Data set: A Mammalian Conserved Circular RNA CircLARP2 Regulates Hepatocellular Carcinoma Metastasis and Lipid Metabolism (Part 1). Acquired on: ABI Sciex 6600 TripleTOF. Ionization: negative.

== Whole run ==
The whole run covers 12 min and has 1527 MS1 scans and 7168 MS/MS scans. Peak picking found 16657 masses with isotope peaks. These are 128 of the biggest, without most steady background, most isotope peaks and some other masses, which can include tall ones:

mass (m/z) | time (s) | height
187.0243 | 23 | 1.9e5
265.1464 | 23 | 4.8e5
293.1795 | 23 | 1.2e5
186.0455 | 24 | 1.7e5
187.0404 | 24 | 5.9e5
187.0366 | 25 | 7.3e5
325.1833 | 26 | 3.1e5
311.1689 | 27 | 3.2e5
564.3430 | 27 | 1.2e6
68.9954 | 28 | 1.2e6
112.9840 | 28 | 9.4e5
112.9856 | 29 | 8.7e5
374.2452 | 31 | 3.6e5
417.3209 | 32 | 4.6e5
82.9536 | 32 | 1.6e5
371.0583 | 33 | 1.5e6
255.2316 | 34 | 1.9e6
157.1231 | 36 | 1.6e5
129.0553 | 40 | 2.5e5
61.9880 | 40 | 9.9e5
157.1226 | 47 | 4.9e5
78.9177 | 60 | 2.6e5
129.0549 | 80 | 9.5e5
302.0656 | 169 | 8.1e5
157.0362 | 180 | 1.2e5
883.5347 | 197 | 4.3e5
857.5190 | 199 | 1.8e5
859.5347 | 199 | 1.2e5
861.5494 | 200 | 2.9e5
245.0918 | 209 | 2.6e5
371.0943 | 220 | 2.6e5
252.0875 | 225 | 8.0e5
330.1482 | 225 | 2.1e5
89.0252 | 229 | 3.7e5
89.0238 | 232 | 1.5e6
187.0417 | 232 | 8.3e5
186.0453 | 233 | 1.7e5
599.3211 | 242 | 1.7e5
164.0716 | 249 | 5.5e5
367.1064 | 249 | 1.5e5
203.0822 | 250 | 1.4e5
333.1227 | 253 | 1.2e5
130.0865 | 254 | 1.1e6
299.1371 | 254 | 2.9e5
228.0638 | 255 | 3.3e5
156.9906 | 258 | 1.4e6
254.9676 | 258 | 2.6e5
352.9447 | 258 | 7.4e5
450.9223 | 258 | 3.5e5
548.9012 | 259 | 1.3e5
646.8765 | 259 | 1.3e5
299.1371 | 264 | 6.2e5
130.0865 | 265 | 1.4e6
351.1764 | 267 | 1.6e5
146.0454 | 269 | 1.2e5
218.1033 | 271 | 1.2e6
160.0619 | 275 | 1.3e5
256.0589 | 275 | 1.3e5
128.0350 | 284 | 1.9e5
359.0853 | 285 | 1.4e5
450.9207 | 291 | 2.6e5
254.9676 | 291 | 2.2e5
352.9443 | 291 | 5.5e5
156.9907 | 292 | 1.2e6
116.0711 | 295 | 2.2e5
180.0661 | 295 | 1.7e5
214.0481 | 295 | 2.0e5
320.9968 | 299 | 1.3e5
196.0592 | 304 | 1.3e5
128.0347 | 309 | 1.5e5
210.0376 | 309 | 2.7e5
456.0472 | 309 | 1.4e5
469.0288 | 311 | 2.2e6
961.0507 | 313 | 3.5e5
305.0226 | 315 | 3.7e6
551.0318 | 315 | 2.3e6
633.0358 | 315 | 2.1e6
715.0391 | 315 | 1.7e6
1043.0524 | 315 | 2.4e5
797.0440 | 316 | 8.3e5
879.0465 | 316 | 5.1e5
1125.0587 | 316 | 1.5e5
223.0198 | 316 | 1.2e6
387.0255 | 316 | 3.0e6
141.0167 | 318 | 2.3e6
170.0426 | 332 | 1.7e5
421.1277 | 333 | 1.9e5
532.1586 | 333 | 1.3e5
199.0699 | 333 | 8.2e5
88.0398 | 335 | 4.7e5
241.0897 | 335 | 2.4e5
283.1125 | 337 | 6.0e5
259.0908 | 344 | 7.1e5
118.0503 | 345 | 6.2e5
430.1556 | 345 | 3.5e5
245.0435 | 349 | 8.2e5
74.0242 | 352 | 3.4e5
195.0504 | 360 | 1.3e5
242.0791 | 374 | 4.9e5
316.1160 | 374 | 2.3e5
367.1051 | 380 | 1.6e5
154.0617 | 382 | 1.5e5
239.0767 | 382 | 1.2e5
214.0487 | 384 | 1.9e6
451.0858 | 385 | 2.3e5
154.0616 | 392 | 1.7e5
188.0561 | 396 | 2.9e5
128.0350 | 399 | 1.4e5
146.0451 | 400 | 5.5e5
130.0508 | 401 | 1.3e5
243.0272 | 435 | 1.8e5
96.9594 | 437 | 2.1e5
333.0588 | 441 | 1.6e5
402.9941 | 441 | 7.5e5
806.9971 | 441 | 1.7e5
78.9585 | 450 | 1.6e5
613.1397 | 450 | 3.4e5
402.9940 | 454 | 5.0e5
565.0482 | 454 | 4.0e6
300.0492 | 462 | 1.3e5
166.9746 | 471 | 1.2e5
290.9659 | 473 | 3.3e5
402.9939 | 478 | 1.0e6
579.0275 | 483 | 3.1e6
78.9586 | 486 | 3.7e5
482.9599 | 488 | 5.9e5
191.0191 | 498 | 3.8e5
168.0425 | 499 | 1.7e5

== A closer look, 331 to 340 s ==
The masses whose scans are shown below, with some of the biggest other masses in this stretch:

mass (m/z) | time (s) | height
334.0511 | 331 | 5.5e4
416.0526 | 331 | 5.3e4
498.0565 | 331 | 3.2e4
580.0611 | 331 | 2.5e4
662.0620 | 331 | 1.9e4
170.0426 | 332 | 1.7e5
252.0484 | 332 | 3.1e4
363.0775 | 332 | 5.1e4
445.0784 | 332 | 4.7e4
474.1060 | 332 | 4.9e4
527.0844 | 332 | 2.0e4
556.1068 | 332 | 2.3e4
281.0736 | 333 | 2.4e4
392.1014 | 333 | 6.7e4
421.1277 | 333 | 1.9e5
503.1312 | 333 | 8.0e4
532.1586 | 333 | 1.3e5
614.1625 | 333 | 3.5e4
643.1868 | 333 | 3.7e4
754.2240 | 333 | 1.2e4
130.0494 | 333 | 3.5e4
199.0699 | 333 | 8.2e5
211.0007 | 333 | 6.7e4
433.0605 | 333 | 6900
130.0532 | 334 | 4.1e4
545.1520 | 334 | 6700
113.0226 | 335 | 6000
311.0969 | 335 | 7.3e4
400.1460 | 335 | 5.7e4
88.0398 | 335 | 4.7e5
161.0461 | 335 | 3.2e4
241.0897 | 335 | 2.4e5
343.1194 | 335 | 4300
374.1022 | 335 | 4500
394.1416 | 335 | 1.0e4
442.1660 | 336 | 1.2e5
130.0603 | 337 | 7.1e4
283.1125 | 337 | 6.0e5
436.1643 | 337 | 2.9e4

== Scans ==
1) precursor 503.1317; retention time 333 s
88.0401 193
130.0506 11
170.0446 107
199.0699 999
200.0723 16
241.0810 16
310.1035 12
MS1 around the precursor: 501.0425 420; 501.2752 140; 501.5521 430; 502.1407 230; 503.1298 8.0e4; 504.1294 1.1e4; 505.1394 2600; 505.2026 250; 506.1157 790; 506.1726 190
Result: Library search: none. Tentative formulas, best first: C23H23N2O11- 0.13. By mass alone: 88.0401 C3H6NO2-.

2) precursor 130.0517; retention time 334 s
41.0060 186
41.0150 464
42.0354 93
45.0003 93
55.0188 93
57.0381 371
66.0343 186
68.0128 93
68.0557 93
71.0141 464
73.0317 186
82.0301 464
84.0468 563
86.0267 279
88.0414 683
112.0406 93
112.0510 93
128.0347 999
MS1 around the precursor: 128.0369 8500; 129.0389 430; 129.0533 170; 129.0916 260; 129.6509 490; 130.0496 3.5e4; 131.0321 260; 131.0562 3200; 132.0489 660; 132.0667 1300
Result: Composition C5H8NO3-; not identified further.

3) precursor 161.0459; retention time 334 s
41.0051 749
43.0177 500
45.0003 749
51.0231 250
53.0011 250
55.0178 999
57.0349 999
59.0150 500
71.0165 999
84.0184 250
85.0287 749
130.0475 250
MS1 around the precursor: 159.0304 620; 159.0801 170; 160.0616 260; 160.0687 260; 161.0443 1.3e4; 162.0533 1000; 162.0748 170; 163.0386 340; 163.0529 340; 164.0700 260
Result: Likely formula C6H10O5 ([M-H]-, ion C6H9O5-).
Structure candidates for C6H10O5 [M-H]-, most likely first:
- 2-(hydroxymethyl)-3,6-dihydro-2H-pyran-3,5,6-triol, OCC1OC(O)C(O)=CC1O 0.24
- 3,6-anhydro-galactose, OC1OC2COC(C1O)C2O 0.10
- 1,6-anhydro-b-glucose, OC1C2COC(O2)C(O)C1O 0.08
- other 0.58
Annotated peaks:
- 85.0287: C4H5O2- loss of C2H4O3
- 59.0150: C2H3O2-
- 57.0349: C3H5O-
- 55.0178: C3H3O-
- 51.0231: C4H3-
- 43.0177: C2H3O-

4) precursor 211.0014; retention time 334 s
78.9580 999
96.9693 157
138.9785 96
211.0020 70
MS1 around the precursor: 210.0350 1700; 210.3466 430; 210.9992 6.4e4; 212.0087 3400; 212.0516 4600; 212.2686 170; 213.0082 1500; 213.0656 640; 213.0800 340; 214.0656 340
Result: Likely formula C5H9O7P ([M-H]-, ion C5H8O7P-).
Annotated peaks:
- 211.0020: C5H8O7P- (precursor)
- 96.9693: H2O4P-
- 78.9580: O3P-

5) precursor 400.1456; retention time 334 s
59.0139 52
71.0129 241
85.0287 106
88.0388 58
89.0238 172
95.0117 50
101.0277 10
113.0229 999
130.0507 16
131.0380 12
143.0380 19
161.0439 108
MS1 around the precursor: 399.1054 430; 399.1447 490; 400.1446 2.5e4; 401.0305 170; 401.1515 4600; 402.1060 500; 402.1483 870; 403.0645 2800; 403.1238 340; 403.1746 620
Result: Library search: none. Formula: undetermined. By mass alone: 89.0238 C3H5O3-, 71.0129 C3H3O2-, 59.0139 C2H3O2-.

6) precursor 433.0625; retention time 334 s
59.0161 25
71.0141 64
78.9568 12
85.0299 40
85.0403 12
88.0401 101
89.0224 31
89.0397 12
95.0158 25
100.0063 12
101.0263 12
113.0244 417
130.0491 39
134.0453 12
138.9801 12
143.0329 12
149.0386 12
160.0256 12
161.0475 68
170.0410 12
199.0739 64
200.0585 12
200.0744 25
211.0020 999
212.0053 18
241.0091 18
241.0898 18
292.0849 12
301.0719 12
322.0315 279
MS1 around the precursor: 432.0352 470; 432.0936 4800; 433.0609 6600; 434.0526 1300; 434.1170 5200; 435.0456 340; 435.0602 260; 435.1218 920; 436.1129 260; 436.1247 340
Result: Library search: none. Formula: undetermined. By mass alone: 113.0244 C5H5O3-, 88.0401 C3H6NO2-, 71.0141 C3H3O2-.

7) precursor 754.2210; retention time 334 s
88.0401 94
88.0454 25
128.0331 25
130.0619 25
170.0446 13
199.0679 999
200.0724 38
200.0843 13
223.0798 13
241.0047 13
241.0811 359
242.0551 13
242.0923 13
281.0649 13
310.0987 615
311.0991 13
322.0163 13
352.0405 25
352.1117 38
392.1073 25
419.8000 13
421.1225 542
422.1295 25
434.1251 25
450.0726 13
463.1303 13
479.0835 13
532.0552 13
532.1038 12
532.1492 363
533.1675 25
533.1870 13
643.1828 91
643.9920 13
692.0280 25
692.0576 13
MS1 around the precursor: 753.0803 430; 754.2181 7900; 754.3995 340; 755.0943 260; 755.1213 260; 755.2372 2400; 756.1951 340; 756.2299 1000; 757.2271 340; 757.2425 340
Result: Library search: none. Tentative formulas, best first: C33H40NO19- 0.73. If right, neutral C33H41NO19, [M-H]-. Assuming C33H40NO19-: fragment formulas: 643.1828 C28H35O17-, 88.0401 C3H6NO2-.

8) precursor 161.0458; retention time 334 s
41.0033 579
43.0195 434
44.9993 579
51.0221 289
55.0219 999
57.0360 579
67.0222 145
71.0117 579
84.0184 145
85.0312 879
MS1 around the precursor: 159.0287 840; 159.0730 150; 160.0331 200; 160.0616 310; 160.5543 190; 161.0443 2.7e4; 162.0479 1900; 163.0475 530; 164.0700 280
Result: Composition C6H9O5-; not identified further. Some main peaks are unassigned, so the spectrum may be mixed.

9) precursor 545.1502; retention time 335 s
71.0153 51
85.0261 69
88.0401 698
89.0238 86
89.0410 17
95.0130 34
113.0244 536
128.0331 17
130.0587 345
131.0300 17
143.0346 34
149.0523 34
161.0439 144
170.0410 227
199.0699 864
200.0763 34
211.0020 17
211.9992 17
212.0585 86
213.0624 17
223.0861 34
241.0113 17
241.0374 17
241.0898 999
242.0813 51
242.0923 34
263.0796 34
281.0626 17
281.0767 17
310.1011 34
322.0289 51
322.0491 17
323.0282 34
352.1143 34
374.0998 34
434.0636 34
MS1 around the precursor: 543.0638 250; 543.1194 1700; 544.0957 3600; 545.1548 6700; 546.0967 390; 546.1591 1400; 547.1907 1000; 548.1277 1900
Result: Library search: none. Formula: undetermined. By mass alone: 113.0244 C5H5O3-, 89.0238 C3H5O3-, 88.0401 C3H6NO2-.

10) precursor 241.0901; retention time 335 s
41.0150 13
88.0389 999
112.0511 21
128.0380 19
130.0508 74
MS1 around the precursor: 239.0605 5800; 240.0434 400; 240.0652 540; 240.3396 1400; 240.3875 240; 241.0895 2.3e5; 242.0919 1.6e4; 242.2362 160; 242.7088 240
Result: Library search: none. Formula: undetermined. By mass alone: 130.0508 C5H8NO3-, 88.0389 C3H6NO2-.

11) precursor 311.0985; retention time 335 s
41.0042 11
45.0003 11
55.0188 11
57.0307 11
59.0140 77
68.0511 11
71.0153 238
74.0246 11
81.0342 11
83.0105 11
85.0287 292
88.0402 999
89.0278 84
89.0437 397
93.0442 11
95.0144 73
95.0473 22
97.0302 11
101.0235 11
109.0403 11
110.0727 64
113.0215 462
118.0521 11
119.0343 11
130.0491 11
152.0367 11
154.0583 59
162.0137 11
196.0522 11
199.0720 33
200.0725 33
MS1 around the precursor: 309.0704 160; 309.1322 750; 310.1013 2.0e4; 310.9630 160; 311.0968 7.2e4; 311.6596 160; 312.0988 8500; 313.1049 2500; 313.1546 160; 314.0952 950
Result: Composition C11H19O10-; not identified further. Some main peaks are unassigned, so the spectrum may be mixed.

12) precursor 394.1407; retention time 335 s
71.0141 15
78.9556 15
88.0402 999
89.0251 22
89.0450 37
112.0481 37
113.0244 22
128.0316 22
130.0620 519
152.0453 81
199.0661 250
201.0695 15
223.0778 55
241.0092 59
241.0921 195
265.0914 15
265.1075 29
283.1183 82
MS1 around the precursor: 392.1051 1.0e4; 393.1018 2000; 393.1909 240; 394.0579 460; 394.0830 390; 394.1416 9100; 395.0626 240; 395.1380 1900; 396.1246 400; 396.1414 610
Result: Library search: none. Tentative formulas, best first: C19H19F3N3O3- 0.21. By mass alone: 88.0402 C3H6NO2-.

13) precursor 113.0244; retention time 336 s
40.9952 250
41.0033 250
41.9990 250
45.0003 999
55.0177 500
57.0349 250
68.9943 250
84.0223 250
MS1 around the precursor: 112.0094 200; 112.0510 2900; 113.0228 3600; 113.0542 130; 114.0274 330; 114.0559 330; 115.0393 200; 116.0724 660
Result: Ion formula probably C5H5O3-. Some main peaks are unassigned, so the spectrum may be mixed.

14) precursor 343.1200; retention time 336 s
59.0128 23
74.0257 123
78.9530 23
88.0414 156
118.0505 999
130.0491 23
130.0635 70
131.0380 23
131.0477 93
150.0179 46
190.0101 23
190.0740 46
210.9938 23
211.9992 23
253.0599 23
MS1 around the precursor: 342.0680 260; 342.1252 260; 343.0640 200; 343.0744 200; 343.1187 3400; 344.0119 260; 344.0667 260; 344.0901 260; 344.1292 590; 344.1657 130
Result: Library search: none. Formula: undetermined. By mass alone: 118.0505 C4H8NO3-, 88.0414 C3H6NO2-, 74.0257 C2H4NO2-.

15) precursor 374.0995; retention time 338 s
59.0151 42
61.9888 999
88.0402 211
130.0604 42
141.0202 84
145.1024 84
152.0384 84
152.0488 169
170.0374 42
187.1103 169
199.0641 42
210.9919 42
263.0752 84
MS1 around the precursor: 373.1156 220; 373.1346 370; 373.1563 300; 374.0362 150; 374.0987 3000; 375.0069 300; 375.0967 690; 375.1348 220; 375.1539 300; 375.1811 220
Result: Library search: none. Tentative formulas, best first: C15H18F2N3O4S- 0.60. Assuming C15H18F2N3O4S-: fragment formulas: 152.0384 C4H10NO3S-, 88.0402 C3H6NO2-, 59.0151 C2H3O2-.

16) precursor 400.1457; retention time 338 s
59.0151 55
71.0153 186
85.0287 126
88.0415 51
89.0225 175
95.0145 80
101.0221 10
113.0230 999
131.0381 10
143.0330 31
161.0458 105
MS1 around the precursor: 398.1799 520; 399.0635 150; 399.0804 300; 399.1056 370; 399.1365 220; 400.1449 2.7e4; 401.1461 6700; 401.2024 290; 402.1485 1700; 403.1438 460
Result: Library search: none. Formula: undetermined. By mass alone: 95.0145 C5H3O2-, 88.0415 C3H6NO2-, 59.0151 C2H3O2-.

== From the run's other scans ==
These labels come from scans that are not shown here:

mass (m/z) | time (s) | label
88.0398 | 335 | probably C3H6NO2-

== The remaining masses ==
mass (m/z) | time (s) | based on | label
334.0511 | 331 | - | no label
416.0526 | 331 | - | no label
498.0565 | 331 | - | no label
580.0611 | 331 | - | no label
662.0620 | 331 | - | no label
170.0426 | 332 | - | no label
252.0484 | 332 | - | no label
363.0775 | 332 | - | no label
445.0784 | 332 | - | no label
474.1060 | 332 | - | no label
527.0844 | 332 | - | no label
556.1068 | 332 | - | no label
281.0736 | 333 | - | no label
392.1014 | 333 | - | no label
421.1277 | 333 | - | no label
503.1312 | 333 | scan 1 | no label
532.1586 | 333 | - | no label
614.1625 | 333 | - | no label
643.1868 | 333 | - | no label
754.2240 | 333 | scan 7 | no label
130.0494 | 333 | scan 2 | probably C5H8NO3-
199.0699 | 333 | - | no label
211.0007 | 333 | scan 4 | probably C5H9O7P [M-H]-
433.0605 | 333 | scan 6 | no label
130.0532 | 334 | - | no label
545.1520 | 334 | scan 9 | no label
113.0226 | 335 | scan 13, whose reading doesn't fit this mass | no label
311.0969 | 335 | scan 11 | probably C11H19O10- (the spectrum may be mixed)
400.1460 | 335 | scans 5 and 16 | no label
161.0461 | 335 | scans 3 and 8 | probably C6H10O5 [M-H]-
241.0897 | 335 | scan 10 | no label
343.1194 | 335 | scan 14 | no label
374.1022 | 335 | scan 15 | no label
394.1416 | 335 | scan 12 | no label
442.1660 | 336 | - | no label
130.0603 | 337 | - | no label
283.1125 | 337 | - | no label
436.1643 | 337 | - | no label